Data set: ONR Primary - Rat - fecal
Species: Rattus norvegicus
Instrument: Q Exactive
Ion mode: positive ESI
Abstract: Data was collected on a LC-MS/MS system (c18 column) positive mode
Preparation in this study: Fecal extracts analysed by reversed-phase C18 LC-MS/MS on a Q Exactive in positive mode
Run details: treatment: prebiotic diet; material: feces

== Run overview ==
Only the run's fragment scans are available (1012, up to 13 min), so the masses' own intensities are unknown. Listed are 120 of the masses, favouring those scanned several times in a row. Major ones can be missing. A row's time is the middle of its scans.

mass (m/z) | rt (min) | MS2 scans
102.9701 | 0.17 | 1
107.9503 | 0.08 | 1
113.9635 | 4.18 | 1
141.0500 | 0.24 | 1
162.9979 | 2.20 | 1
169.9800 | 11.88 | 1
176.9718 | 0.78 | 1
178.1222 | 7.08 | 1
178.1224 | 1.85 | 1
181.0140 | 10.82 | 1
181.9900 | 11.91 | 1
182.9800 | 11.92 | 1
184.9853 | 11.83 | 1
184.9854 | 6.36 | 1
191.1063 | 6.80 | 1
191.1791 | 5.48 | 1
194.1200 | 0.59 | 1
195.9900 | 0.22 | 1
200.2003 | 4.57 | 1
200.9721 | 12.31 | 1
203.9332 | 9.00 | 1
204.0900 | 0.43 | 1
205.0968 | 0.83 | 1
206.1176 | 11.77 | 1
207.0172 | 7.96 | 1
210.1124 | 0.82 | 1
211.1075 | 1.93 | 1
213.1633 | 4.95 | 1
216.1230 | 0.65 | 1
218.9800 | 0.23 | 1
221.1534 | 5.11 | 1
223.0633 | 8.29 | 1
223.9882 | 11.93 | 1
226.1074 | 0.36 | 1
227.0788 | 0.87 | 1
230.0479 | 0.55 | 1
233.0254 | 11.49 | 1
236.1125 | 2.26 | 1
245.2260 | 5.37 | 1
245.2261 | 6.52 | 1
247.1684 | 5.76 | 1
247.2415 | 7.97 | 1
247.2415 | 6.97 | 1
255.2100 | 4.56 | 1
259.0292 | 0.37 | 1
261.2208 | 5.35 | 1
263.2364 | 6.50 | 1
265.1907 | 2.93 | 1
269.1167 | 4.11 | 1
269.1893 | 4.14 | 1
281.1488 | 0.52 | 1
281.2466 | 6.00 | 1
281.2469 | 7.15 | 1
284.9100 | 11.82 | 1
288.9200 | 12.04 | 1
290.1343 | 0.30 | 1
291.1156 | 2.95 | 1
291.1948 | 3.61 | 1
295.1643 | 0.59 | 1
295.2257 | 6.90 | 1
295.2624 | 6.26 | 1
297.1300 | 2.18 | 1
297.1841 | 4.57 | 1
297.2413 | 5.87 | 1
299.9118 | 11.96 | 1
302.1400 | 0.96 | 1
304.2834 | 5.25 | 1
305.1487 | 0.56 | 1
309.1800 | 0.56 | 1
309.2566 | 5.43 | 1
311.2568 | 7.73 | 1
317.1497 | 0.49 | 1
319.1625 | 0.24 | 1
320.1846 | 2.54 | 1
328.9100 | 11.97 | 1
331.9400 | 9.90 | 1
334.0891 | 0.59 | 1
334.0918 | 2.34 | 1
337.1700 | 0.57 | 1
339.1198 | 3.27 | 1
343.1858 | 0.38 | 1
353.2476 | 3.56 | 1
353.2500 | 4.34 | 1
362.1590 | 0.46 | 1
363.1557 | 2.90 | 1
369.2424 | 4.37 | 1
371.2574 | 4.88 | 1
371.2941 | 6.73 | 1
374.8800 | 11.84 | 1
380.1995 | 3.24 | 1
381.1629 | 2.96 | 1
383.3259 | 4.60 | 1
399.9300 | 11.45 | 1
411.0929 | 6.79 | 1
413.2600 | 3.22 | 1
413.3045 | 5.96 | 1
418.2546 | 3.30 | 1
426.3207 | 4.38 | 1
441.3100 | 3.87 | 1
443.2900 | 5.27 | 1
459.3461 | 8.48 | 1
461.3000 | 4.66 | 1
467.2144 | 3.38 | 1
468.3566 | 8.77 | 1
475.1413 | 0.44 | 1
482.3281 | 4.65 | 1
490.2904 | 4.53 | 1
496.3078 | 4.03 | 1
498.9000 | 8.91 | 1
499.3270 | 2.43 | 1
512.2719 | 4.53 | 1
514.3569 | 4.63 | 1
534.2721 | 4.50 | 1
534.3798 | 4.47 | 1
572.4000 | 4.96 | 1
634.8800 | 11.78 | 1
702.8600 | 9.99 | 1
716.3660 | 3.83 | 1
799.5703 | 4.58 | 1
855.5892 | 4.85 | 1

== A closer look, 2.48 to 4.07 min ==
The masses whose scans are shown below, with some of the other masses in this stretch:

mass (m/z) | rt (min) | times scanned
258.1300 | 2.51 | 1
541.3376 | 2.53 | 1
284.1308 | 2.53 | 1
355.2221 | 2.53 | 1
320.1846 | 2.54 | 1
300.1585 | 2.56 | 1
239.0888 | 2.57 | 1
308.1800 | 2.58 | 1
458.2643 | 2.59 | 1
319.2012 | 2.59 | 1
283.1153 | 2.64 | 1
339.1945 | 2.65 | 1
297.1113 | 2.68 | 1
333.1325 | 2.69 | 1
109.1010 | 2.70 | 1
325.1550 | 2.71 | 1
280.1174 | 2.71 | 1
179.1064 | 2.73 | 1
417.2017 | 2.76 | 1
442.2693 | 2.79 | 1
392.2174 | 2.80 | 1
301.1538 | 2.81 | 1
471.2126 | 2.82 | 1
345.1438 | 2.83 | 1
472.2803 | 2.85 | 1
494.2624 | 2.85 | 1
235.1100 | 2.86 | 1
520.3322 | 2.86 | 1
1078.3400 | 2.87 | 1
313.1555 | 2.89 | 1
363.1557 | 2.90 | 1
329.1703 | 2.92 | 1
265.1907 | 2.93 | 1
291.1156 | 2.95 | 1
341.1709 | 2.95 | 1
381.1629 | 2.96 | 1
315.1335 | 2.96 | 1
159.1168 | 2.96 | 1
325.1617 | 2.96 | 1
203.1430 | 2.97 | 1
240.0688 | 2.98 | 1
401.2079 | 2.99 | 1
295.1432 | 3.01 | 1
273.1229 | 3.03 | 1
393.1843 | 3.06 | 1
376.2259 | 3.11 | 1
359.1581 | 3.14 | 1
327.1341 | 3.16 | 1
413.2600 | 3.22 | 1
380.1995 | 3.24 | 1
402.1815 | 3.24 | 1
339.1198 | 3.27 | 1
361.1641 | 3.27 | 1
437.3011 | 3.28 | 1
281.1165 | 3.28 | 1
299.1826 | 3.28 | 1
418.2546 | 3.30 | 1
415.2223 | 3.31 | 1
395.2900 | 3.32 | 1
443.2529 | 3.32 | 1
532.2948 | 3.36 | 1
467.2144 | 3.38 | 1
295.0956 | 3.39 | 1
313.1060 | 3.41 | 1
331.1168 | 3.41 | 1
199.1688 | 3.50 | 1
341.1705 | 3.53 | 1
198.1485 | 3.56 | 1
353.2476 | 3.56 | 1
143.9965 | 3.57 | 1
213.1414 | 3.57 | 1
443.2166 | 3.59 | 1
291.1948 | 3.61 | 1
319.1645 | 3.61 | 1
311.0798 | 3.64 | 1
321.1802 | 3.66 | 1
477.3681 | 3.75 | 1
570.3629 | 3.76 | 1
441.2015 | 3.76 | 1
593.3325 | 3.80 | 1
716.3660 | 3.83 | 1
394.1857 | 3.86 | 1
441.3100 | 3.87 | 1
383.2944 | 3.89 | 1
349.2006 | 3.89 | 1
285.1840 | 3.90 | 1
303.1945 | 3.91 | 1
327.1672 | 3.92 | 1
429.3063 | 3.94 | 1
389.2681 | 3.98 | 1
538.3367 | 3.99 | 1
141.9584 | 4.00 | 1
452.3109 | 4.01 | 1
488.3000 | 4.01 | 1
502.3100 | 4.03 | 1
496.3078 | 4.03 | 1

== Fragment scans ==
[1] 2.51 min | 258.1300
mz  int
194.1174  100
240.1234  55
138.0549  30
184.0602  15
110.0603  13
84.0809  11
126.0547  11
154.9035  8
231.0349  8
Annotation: Best ion formula, uncertain: C16H18NO2+. What was isolated is the M+2 isotope of that ion.

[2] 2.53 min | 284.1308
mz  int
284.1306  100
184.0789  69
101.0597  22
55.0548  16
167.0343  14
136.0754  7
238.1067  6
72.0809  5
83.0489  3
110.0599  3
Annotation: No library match. Tentative formulas, best first: C14H22NO3S+, score 0.79. The first would be C14H21NO3S as [M+H]+. Assuming C14H22NO3S+: assigned ions: 184.0789 C9H14NOS+, 136.0754 C8H10NO+, 110.0599 C6H8NO+, 101.0597 C5H9O2+, 83.0489 C5H7O+, 72.0809 C4H10N+, 55.0548 C4H7+.

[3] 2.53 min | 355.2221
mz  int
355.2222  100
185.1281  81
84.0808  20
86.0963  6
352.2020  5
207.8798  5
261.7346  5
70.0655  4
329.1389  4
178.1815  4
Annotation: Best ion formula, uncertain: C18H31N2O5+.
Annotated peaks: 70.0655 C4H8N+; 84.0808 C5H10N+; 86.0963 C5H12N+; 185.1281 C9H17N2O2+; 355.2222 precursor
Ranked candidates: CCOC(=O)CCN(C(=O)C=C(C)C)C1CCN(C(=O)OCC)CC1 as [M+H]+ (9%); Bengamide E', CCC(C)C=CC(O)C(O)C(O)C(OC)C(=O)NC1CCCCNC1=O as [M+H-H2O]+ (4%); none of these (87%)

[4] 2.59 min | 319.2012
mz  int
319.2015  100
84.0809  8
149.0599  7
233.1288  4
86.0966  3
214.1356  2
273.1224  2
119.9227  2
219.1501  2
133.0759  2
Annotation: Best ion formula, uncertain: C18H27N2O3+.
Annotated peaks: 84.0809 C5H10N+; 86.0966 C5H12N+; 133.0759 C8H9N2+; 149.0599 C9H9O2+; 214.1356 C15H18O+•; 219.1501 C13H19N2O+; 233.1288 C13H17N2O2+ (loss of C5H10O); 319.2015 precursor

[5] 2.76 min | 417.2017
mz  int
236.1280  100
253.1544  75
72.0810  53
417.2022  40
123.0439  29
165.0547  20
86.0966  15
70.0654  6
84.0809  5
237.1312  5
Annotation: C22H29N2O6+; most likely C22H28N2O6 as [M+H]+. No structure assigned.
Annotated peaks: 70.0654 C4H8N+; 72.0810 C4H10N+; 84.0809 C5H10N+; 86.0966 C5H12N+; 123.0439 C7H7O2+; 165.0547 C9H9O3+; 236.1280 C13H18NO3+; 253.1544 C13H21N2O3+; 417.2022 precursor
Ranked candidates for C22H28N2O6 [M+H]+: O=C(CCc1ccc(O)c(O)c1)NCCCCNC(=O)CCc1ccc(O)c(O)c1 (in silico) (20%); O=C(CCc1ccc(O)cc1O)NCCCCNC(=O)CCc1ccc(O)cc1O (4%); none of these (76%)

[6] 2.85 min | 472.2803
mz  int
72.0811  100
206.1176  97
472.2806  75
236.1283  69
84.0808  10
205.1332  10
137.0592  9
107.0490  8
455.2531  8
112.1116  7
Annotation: C26H38N3O5+; most likely C26H37N3O5 as [M+H]+. No structure assigned. Likely class: Phenols.
Annotated peaks: 72.0811 C4H10N+; 84.0808 C5H10N+; 107.0490 C7H7O+; 112.1116 C7H14N+; 137.0592 C8H9O2+; 205.1332 C12H17N2O+; 206.1176 C12H16NO2+; 236.1283 C13H18NO3+; 455.2531 C26H35N2O5+ (loss of NH3); 472.2806 precursor
Ranked candidates for C26H37N3O5 [M+H]+: COc1cc(CCC(=O)NCCCN(CCCCN)C(=O)CCc2ccc(O)cc2)ccc1O (in silico) (12%); COc1cc(CCC(=O)N(CCCCN)CCCNC(=O)CCc2ccc(O)cc2)ccc1O (in silico) (5%); none of these (83%)

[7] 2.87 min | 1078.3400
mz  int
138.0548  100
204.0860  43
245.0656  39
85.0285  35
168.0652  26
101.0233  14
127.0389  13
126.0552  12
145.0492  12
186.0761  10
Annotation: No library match. No formula scored well. By mass alone: 138.0548 C7H8NO2+, 127.0389 C6H7O3+, 126.0552 C6H8NO2+, 101.0233 C4H5O3+, 85.0285 C4H5O2+.

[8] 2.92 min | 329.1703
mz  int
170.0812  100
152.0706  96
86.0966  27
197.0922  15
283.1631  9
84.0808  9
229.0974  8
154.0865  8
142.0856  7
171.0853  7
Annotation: C15H25N2O6+; most likely C15H24N2O6 as [M+H]+. No structure assigned. Likely class: Carboxylic acids and derivatives.
Annotated peaks: 84.0808 C5H10N+; 86.0966 C5H12N+; 142.0856 C7H12NO2+; 152.0706 C8H10NO2+; 154.0865 C8H12NO2+; 170.0812 C8H12NO3+; 197.0922 C9H13N2O3+; 229.0974 C13H13N2O2+

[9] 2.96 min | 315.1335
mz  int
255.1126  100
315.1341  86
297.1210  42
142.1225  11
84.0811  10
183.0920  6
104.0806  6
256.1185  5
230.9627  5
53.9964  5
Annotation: C17H19N2O4+; most likely C17H18N2O4 as [M+H]+. No structure assigned.
Annotated peaks: 84.0811 C5H10N+; 183.0920 C12H11N2+; 255.1126 C15H15N2O2+ (loss of C2H4O2); 315.1341 precursor
Ranked candidates for C17H18N2O4 [M+H]+: DMCM, CCc1c(C(=O)OC)ncc2[nH]c3cc(OC)c(OC)cc3c12 (17%); none of these (83%)

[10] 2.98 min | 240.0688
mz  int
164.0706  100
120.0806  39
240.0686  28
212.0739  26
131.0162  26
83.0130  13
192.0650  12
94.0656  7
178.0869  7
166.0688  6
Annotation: Best ion formula, uncertain: C11H14NO3S+.
Annotated peaks: 83.0130 C4H3O2+; 94.0656 C6H8N+; 120.0806 C8H10N+; 131.0162 C5H7O2S+; 164.0706 C9H10NO2+ (loss of C2H4OS); 166.0688 C9H12NS+ (loss of C2H2O3); 178.0869 C10H12NO2+ (loss of CH2OS); 192.0650 C10H10NO3+ (loss of CH4S); 212.0739 C10H14NO2S+ (loss of CO); 240.0686 precursor
Ranked candidates for C11H13NO3S [M+H]+: CSCCC1C(=O)OCc2ccc(C=O)n21 (10%); none of these (90%)

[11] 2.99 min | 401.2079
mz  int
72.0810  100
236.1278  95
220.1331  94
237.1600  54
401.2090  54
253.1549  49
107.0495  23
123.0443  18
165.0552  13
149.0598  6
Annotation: C22H29N2O5+; most likely C22H28N2O5 as [M+H]+. No structure assigned.
Annotated peaks: 72.0810 C4H10N+; 107.0495 C7H7O+; 123.0443 C7H7O2+; 149.0598 C9H9O2+; 165.0552 C9H9O3+; 220.1331 C13H18NO2+; 236.1278 C13H18NO3+; 237.1600 C13H21N2O2+; 253.1549 C13H21N2O3+; 401.2090 precursor
Ranked candidates for C22H28N2O5 [M+H]+: O=C(CCc1ccc(O)cc1)NCCCCNC(=O)CCc1ccc(O)c(O)c1 (in silico) (21%); none of these (79%)

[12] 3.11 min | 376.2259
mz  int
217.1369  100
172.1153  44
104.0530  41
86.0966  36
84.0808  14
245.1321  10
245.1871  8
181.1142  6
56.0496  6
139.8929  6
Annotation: C17H34N3O4S+; most likely C17H33N3O4S as [M+H]+. No structure assigned. Likely class: Carboxylic acids and derivatives.
Annotated peaks: 56.0496 C3H6N+; 84.0808 C5H10N+; 86.0966 C5H12N+; 104.0530 C4H10NS+; 172.1153 C9H18NS+; 217.1369 C10H21N2OS+; 245.1321 C11H21N2O2S+; 245.1871 C12H25N2O3+

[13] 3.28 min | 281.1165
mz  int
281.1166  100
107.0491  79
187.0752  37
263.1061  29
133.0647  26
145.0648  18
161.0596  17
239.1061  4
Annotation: The ion is C18H17O3+.
Annotated peaks: 107.0491 C7H7O+; 133.0647 C9H9O+; 145.0648 C10H9O+; 161.0596 C10H9O2+; 187.0752 C12H11O2+ (loss of C6H6O); 239.1061 C16H15O2+ (loss of C2H2O); 263.1061 C18H15O2+ (loss of H2O); 281.1166 precursor

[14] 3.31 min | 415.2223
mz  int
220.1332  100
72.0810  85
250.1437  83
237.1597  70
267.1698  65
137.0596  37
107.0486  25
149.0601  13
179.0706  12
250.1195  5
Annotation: C23H31N2O5+; most likely C23H30N2O5 as [M+H]+. No structure assigned. Likely class: Phenols.
Annotated peaks: 72.0810 C4H10N+; 107.0486 C7H7O+; 137.0596 C8H9O2+; 149.0601 C9H9O2+; 179.0706 C10H11O3+; 220.1332 C13H18NO2+; 237.1597 C13H21N2O2+; 250.1437 C14H20NO3+; 267.1698 C14H23N2O3+
Ranked candidates for C23H30N2O5 [M+H]+: COc1cc(CCC(=O)NCCCCNC(=O)CCc2ccc(O)cc2)ccc1O (in silico) (20%); none of these (80%)

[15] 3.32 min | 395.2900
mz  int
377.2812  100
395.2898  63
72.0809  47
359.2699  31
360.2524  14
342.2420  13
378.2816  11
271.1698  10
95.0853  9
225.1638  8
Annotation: C22H39N2O4+; most likely C22H38N2O4 as [M+H]+. No structure assigned.
Annotated peaks: 72.0809 C4H10N+; 95.0853 C7H11+; 342.2420 C22H32NO2+ (loss of 2 H2O + NH3); 359.2699 C22H35N2O2+ (loss of 2 H2O); 360.2524 C22H34NO3+ (loss of H2O + NH3); 377.2812 C22H37N2O3+ (loss of H2O); 395.2898 precursor

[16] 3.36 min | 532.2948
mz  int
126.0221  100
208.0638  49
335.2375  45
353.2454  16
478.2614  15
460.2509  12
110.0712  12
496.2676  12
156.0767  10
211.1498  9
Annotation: C26H46NO8S+; most likely C26H45NO8S as [M+H]+. No structure assigned. Likely class: Steroids and steroid derivatives.
Annotated peaks: 126.0221 C2H8NO3S+; 208.0638 C7H14NO4S+; 335.2375 C24H31O+; 460.2509 C26H38NO4S+; 478.2614 C26H40NO5S+ (loss of 3 H2O)
Ranked candidates for C26H45NO8S [M+H]+: CC(CCC(=O)NCCS(=O)(=O)O)C1C(O)CC2C3C(O)C(O)C4CC(O)CCC4(C)C3CCC21C (in silico) (9%); CC(CCC(=O)NCCS(=O)(=O)O)C1CCC2C3C(O)CC4C(O)C(O)CCC4(C)C3CC(O)C12C (7%); CC(CCC(=O)NCCS(=O)(=O)O)C1CCC2(O)C3C(O)CC4CC(O)CC(O)C4(C)C3CCC12C (7%); none of these (77%)

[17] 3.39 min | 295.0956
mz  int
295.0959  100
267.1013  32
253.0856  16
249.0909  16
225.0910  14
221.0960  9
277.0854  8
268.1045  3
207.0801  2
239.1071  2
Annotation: The ion is C18H15O4+.
Annotated peaks: 207.0801 C15H11O+ (loss of C3H4O3); 221.0960 C16H13O+ (loss of C2H2O3); 225.0910 C15H13O2+ (loss of C3H2O2); 239.1071 C16H15O2+ (loss of C2O2); 249.0909 C17H13O2+ (loss of CH2O2); 253.0856 C16H13O3+ (loss of C2H2O); 267.1013 C17H15O3+ (loss of CO); 277.0854 C18H13O3+ (loss of H2O); 295.0959 precursor

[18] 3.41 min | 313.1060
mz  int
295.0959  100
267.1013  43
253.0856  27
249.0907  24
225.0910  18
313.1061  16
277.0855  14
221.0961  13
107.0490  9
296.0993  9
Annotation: C18H17O5+; most likely C18H16O5 as [M+H]+. No structure assigned.
Annotated peaks: 107.0490 C7H7O+; 221.0961 C16H13O+ (loss of C2H4O4); 225.0910 C15H13O2+ (loss of C3H4O3); 249.0907 C17H13O2+ (loss of CH2O2 + H2O); 253.0856 C16H13O3+ (loss of C2H4O2); 267.1013 C17H15O3+ (loss of CH2O2); 277.0855 C18H13O3+ (loss of 2 H2O); 295.0959 C18H15O4+ (loss of H2O); 313.1061 precursor

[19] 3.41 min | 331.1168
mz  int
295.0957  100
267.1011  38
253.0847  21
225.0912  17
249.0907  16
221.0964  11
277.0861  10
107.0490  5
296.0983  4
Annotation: C18H19O6+; most likely C18H18O6 as [M+H]+. No structure assigned.
Annotated peaks: 107.0490 C7H7O+; 221.0964 C16H13O+; 225.0912 C15H13O2+; 249.0907 C17H13O2+; 267.1011 C17H15O3+ (loss of CH2O2 + H2O); 277.0861 C18H13O3+ (loss of 3 H2O); 295.0957 C18H15O4+ (loss of 2 H2O)
Ranked candidates for C18H18O6 [M+H]+: O=C(O)CCc1ccc(O)c(-c2cc(CCC(=O)O)ccc2O)c1 (26%); O=C(O)CCc1ccc(Oc2cc(CCC(=O)O)ccc2O)cc1 (8%); none of these (66%)

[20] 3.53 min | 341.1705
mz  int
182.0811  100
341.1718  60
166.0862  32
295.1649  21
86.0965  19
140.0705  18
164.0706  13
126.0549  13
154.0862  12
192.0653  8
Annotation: The ion is C16H25N2O6+.
Annotated peaks: 86.0965 C5H12N+; 126.0549 C6H8NO2+; 140.0705 C7H10NO2+; 154.0862 C8H12NO2+; 164.0706 C9H10NO2+; 166.0862 C9H12NO2+; 182.0811 C9H12NO3+; 192.0653 C10H10NO3+; 295.1649 C15H23N2O4+ (loss of CH2O2); 341.1718 precursor

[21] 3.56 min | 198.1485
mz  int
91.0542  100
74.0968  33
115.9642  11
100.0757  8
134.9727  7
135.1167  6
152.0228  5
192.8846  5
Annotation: The ion is C11H20NO2+. Likely class: Benzene and substituted derivatives.
Annotated peaks: 74.0968 C4H12N+; 91.0542 C7H7+; 100.0757 C5H10NO+ (loss of C6H10O); 135.1167 C10H15+ (loss of CH5NO2)

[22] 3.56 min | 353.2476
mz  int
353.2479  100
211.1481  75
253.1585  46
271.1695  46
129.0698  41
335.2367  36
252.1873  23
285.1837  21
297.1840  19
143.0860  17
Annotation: The ion is C24H33O2+. Likely class: Steroids and steroid derivatives.
Annotated peaks: 129.0698 C10H9+; 143.0860 C11H11+; 211.1481 C16H19+; 252.1873 C19H24+•; 253.1585 C18H21O+; 271.1695 C18H23O2+ (loss of C6H10); 285.1837 C19H25O2+ (loss of C5H8); 297.1840 C20H25O2+ (loss of C4H8); 335.2367 C24H31O+ (loss of H2O); 353.2479 precursor

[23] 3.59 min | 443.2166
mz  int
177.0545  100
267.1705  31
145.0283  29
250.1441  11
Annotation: The ion is C24H31N2O6+. Likely class: Cinnamic acids and derivatives.
Annotated peaks: 145.0283 C9H5O2+; 177.0545 C10H9O3+; 250.1441 C14H20NO3+; 267.1705 C14H23N2O3+

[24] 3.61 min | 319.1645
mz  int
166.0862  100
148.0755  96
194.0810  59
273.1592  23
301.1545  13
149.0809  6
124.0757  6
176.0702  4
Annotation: C17H23N2O4+; most likely C17H22N2O4 as [M+H]+. No structure assigned.
Annotated peaks: 124.0757 C7H10NO+; 148.0755 C9H10NO+; 166.0862 C9H12NO2+; 176.0702 C10H10NO2+; 194.0810 C10H12NO3+; 273.1592 C16H21N2O2+ (loss of CH2O2); 301.1545 C17H21N2O3+ (loss of H2O)

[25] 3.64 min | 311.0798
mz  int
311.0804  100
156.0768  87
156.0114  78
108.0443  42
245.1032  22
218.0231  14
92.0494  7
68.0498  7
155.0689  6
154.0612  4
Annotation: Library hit: Sulfadimethoxine; C12H14N4O4S; [M+H]+; COc1cc(NS(=O)(=O)c2ccc(N)cc2)nc(OC)n1. The isomer Sulfadoxine (COc1ncnc(NS(=O)(=O)c2ccc(N)cc2)c1OC) fits about as well.
Annotated peaks: 92.0494 C6H6N+; 108.0443 C6H6NO+; 154.0612 C6H8N3O2+; 156.0114 C6H6NO2S+; 156.0768 C6H10N3O2+; 218.0231 C6H8N3O4S+ (loss of C6H7N); 245.1032 C12H13N4O2+ (loss of H2O2S); 311.0804 precursor

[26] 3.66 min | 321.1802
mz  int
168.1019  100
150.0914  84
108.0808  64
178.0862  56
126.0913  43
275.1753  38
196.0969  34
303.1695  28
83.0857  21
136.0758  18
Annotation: C17H25N2O4+; most likely C17H24N2O4 as [M+H]+. No structure assigned.
Annotated peaks: 83.0857 C6H11+; 108.0808 C7H10N+; 126.0913 C7H12NO+; 136.0758 C8H10NO+; 150.0914 C9H12NO+; 168.1019 C9H14NO2+; 178.0862 C10H12NO2+; 196.0969 C10H14NO3+; 275.1753 C16H23N2O2+ (loss of CH2O2); 303.1695 C17H23N2O3+ (loss of H2O)

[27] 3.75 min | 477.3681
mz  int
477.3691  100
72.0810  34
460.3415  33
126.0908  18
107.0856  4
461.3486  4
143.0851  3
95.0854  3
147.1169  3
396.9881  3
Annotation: The ion is C28H49N2O4+. Likely class: Steroids and steroid derivatives.
Annotated peaks: 72.0810 C4H10N+; 95.0854 C7H11+; 107.0856 C8H11+; 126.0908 C7H12NO+; 143.0851 C11H11+; 147.1169 C11H15+; 460.3415 C28H46NO4+ (loss of NH3); 461.3486 C28H47NO4+•; 477.3691 precursor

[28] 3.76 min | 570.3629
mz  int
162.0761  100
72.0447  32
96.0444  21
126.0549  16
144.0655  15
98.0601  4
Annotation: The ion is C30H52NO9+. Likely class: Steroids and steroid derivatives.
Annotated peaks: 72.0447 C3H6NO+; 96.0444 C5H6NO+; 98.0601 C5H8NO+; 126.0549 C6H8NO2+; 144.0655 C6H10NO3+; 162.0761 C6H12NO4+

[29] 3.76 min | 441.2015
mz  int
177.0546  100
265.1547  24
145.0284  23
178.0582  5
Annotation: C24H28N2O6, seen as [M+H]+. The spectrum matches Diferuloyl putrescine, COc1cc(C=CC(=O)NCCCCNC(=O)C=Cc2ccc(O)c(OC)c2)ccc1O (MSI level 2). Belongs to Benzenoids > Phenols.
Annotated peaks: 145.0284 C9H5O2+; 177.0546 C10H9O3+ feruloyl acylium; 265.1547 C14H21N2O3+

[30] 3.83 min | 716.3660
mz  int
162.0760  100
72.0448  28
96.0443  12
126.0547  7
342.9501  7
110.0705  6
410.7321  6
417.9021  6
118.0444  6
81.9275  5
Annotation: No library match. No formula scored well. By mass alone: 96.0443 C5H6NO+, 72.0448 C3H6NO+.

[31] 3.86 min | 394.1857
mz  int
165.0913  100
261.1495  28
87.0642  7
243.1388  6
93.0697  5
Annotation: Best ion formula, uncertain: C20H28NO7+.
Annotated peaks: 93.0697 C7H9+; 165.0913 C10H13O2+; 243.1388 C16H19O2+; 261.1495 C16H21O3+

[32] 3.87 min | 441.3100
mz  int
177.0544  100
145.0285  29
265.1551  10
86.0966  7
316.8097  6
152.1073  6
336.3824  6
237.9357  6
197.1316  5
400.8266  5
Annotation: C27H41N2O3+; most likely C27H40N2O3 as [M+H]+. No structure assigned.
Annotated peaks: 86.0966 C5H12N+; 145.0285 C9H5O2+; 152.1073 C9H14NO+; 177.0544 C10H9O3+; 197.1316 C15H17+; 265.1551 C14H21N2O3+
Ranked candidates for C27H40N2O3 [M+H]+: COc1cc(C=CC(=O)NCCCCCNC23CC4CC(C)(CC(C)(C4)C2)C3)ccc1O (49%); none of these (51%)

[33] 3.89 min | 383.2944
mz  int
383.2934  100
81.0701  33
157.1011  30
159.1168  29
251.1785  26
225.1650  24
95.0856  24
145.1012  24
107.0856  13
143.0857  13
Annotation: The ion is C26H39O2+. Likely class: Steroids and steroid derivatives.
Annotated peaks: 81.0701 C6H9+; 95.0856 C7H11+; 107.0856 C8H11+; 143.0857 C11H11+; 145.1012 C11H13+; 157.1011 C12H13+; 159.1168 C12H15+; 251.1785 C19H23+; 383.2934 precursor

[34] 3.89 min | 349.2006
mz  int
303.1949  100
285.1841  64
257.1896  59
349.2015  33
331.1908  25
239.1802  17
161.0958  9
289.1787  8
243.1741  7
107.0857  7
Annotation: C20H29O5+; most likely C20H28O5 as [M+H]+. No structure assigned.
Annotated peaks: 107.0857 C8H11+; 161.0958 C11H13O+; 239.1802 C18H23+; 243.1741 C17H23O+; 257.1896 C18H25O+ (loss of C2H4O4); 285.1841 C19H25O2+ (loss of CH2O2 + H2O); 289.1787 C18H25O3+ (loss of C2H4O2); 303.1949 C19H27O3+ (loss of CH2O2); 331.1908 C20H27O4+ (loss of H2O); 349.2015 precursor
Ranked candidates for C20H28O5 [M+H]+: Gibberellin A53, C=C1CC23CC1(O)CCC2C1(C)CCCC(C)(C(=O)O)C1C3C(=O)O (14%); C=C1C(=O)OC23CCC4C(C)(C(=O)O)CCCC4(C)C2CCC1(O)C3 (9%); none of these (77%)

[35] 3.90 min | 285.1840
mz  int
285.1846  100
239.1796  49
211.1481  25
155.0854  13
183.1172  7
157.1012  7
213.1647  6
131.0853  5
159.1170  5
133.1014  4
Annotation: The ion is C19H25O2+.
Annotated peaks: 131.0853 C10H11+; 133.1014 C10H13+; 155.0854 C12H11+; 157.1012 C12H13+; 159.1170 C12H15+; 183.1172 C14H15+; 211.1481 C16H19+ (loss of C3H6O2); 213.1647 C16H21+ (loss of C3H4O2); 239.1796 C18H23+ (loss of CH2O2); 285.1846 precursor

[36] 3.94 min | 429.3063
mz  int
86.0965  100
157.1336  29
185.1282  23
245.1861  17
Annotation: C21H41N4O5+; most likely C21H40N4O5 as [M+H]+. No structure assigned. Likely class: Polypeptides.
Annotated peaks: 86.0965 C5H12N+; 157.1336 C8H17N2O+; 185.1282 C9H17N2O2+; 245.1861 C12H25N2O3+
Ranked candidates for C21H40N4O5 [M+H]+: CC(C)CC(NC(=O)C(CC(C)C)NC(=O)C(CC(C)C)NC(=O)C(C)N)C(=O)O (in silico) (9%); CCC(C)C(NC(=O)C(CC(C)C)NC(=O)C(CC(C)C)NC(=O)C(C)N)C(=O)O (in silico) (3%); none of these (88%)

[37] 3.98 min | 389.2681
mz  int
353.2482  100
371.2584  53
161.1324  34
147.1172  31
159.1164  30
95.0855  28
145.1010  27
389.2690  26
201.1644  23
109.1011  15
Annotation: The ion is C24H37O4+. Likely class: Steroids and steroid derivatives.
Annotated peaks: 95.0855 C7H11+; 109.1011 C8H13+; 145.1010 C11H13+; 147.1172 C11H15+; 159.1164 C12H15+; 161.1324 C12H17+; 201.1644 C15H21+; 353.2482 C24H33O2+ (loss of 2 H2O); 371.2584 C24H35O3+ (loss of H2O); 389.2690 precursor
Ranked candidates for C24H36O4 [M+H]+: 3,12-Diketocholanic acid, CC(CCC(=O)O)C1CCC2C3CCC4CC(=O)CCC4(C)C3CC(=O)C12C (10%); 3,6-Diketocholanic acid, CC(CCC(=O)O)C1CCC2C3CC(=O)C4CC(=O)CCC4(C)C3CCC12C (8%); CC(CC(=O)C(=O)O)C1CCC2C3CC=C4CC(O)CCC4(C)C3CCC12C (in silico) (8%); CC1(O)CCC2(C)C(CCC3C2CCC2(C)C(C4=COC(=O)C4)CCC32O)C1 (3%); 3beta-Hydroxy-19-oxochol-5-en-24-oic Acid, CC(CCC(=O)O)C1CCC2C3CC=C4CC(O)CCC4(C=O)C3CCC12C (3%); none of these (68%)

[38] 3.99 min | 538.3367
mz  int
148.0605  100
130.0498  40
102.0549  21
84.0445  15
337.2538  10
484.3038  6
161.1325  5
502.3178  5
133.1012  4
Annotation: C29H48NO8+; most likely C29H47NO8 as [M+H]+. No structure assigned.
Annotated peaks: 84.0445 C4H6NO+; 102.0549 C4H8NO2+; 130.0498 C5H8NO3+; 133.1012 C10H13+; 148.0605 C5H10NO4+; 161.1325 C12H17+; 502.3178 C29H44NO6+ (loss of 2 H2O)

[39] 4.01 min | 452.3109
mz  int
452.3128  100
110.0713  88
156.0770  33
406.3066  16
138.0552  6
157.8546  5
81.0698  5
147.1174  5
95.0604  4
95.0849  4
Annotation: C24H42N3O5+; most likely C24H41N3O5 as [M+H]+. No structure assigned. Likely class: Carboxylic acids and derivatives.
Annotated peaks: 81.0698 C6H9+; 95.0604 C5H7N2+; 95.0849 C7H11+; 110.0713 C5H8N3+; 138.0552 C7H8NO2+; 147.1174 C11H15+; 156.0770 C6H10N3O2+; 406.3066 C23H40N3O3+ (loss of CH2O2); 452.3128 precursor
Ranked candidates for C24H41N3O5 [M+H]+: O=C(O)CCCCCCCCCCCCCCCCC(=O)NC(Cc1cnc[nH]1)C(=O)O (in silico) (9%); O=C(CCCCCCCC1OC1CCCCCCCCO)NC(Cc1cnc[nH]1)C(=O)O (in silico) (5%); none of these (86%)

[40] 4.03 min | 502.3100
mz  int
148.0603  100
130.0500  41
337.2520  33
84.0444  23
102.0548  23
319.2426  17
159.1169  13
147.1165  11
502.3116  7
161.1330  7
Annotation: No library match. Tentative formulas, best first: C26H49NO4PS+, score 0.09. By mass alone: 161.1330 C12H17+, 159.1169 C12H15+, 147.1165 C11H15+, 130.0500 C5H8NO3+, 102.0548 C4H8NO2+, 84.0444 C4H6NO+. Possible markers: 84.0444 (glutamate or glutamine fragment).

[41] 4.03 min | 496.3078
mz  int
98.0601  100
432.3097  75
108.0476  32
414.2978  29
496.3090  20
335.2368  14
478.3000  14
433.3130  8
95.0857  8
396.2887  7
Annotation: C27H46NO5S+; most likely C27H45NO5S as [M+H]+. No structure assigned. Likely class: Steroids and steroid derivatives.
Annotated peaks: 95.0857 C7H11+; 98.0601 C5H8NO+; 108.0476 C3H10NOS+; 335.2368 C24H31O+; 396.2887 C26H38NO2+; 432.3097 C26H42NO4+ (loss of CH4OS); 478.3000 C27H44NO4S+ (loss of H2O); 496.3090 precursor
Ranked candidates for C27H45NO5S [M+H]+: CC(CCC(=O)NCCS(C)=O)C1CCC2C3C(O)CC4CC(O)CCC4(C)C3CC(=O)C12C (in silico) (14%); none of these (86%)

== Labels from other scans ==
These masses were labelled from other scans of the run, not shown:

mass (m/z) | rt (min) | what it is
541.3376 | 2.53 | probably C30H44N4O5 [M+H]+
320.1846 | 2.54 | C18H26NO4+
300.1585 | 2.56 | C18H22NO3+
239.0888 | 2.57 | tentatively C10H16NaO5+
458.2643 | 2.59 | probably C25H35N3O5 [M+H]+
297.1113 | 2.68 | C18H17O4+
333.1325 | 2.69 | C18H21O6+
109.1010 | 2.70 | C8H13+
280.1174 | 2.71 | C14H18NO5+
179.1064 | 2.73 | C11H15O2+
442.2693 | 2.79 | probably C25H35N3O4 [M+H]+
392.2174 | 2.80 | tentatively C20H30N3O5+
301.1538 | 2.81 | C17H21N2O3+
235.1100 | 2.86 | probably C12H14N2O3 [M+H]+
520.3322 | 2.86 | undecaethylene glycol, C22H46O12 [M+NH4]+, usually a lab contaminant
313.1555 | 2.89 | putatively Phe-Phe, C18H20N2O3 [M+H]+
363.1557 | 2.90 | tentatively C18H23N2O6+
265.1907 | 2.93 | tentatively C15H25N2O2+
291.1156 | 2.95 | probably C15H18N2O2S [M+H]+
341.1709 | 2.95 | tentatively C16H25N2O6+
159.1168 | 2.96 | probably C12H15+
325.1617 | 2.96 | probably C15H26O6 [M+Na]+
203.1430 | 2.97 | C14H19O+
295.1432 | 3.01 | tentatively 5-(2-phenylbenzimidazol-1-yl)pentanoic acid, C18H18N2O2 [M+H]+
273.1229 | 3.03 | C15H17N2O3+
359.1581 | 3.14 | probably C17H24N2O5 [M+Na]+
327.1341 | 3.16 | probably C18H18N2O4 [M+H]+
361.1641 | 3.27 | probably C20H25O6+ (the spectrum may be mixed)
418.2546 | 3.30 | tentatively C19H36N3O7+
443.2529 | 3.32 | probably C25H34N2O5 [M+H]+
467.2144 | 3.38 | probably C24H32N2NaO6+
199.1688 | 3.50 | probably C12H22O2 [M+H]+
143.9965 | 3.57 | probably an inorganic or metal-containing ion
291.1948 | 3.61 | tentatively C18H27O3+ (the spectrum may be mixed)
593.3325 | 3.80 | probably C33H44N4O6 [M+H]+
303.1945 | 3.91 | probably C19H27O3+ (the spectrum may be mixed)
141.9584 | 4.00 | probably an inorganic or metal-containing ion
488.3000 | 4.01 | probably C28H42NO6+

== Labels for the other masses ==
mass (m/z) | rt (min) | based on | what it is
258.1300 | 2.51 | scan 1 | perhaps an isotope peak of C16H18NO2+
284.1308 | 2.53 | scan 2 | unassigned
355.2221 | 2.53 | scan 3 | tentatively C18H31N2O5+
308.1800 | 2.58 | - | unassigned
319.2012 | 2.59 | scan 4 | tentatively C18H27N2O3+
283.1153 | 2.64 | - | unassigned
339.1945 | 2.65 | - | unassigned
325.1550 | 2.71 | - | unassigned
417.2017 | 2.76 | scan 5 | probably C22H28N2O6 [M+H]+
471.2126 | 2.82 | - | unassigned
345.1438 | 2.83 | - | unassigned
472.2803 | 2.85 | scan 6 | probably C26H37N3O5 [M+H]+
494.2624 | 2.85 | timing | probably [M+Na]+ of the molecule that gives 472.2803 (C26H37N3O5)
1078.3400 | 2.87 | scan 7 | unassigned
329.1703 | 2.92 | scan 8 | probably C15H24N2O6 [M+H]+
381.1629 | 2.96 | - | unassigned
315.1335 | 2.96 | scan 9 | probably C17H18N2O4 [M+H]+
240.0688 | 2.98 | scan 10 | tentatively C11H14NO3S+
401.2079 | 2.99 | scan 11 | probably C22H28N2O5 [M+H]+
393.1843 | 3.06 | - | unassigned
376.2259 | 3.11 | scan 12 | probably C17H33N3O4S [M+H]+
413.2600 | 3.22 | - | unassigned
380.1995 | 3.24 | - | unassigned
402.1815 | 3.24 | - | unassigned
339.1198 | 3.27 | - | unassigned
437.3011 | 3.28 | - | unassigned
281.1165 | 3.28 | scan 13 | C18H17O3+
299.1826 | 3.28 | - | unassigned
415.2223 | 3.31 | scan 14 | probably C23H30N2O5 [M+H]+
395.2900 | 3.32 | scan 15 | probably C22H38N2O4 [M+H]+
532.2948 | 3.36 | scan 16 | probably C26H45NO8S [M+H]+
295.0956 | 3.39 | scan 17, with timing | probably [M+H-2H2O]+ of the molecule that gives 331.1168 (C18H18O6)
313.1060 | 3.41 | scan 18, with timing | probably [M+H-H2O]+ of the molecule that gives 331.1168 (C18H18O6)
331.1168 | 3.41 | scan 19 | probably C18H18O6 [M+H]+
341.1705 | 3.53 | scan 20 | C16H25N2O6+
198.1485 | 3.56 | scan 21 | C11H20NO2+
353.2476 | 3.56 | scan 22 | C24H33O2+
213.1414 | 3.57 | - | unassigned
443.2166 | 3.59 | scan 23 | C24H31N2O6+
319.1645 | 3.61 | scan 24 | probably C17H22N2O4 [M+H]+
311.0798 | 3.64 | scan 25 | putatively Sulfadimethoxine or an isomer, C12H14N4O4S [M+H]+, often an added standard
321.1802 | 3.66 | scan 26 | probably C17H24N2O4 [M+H]+
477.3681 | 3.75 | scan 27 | C28H49N2O4+
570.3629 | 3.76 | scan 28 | C30H52NO9+
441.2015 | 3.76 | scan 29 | putatively Diferuloyl putrescine, C24H28N2O6 [M+H]+
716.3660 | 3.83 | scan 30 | unassigned
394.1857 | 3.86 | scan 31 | tentatively C20H28NO7+
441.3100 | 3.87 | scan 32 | probably C27H40N2O3 [M+H]+
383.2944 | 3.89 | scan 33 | C26H39O2+
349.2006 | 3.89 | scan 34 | probably C20H28O5 [M+H]+
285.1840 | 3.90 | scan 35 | C19H25O2+
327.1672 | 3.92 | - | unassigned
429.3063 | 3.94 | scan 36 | probably C21H40N4O5 [M+H]+
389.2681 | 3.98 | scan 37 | C24H37O4+
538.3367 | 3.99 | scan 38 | probably C29H47NO8 [M+H]+
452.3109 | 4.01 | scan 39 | probably C24H41N3O5 [M+H]+
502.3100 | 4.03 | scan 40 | unassigned
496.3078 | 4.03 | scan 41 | probably C27H45NO5S [M+H]+

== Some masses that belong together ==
- At 2.85 min, 2 masses probably come from one molecule, C26H37N3O5: 472.2803 [M+H]+ and 494.2624 [M+Na]+.
- At 3.41 min, 3 masses probably come from one molecule, C18H18O6: 331.1168 [M+H]+, 313.1060 [M+H-H2O]+ and 295.0956 [M+H-2H2O]+.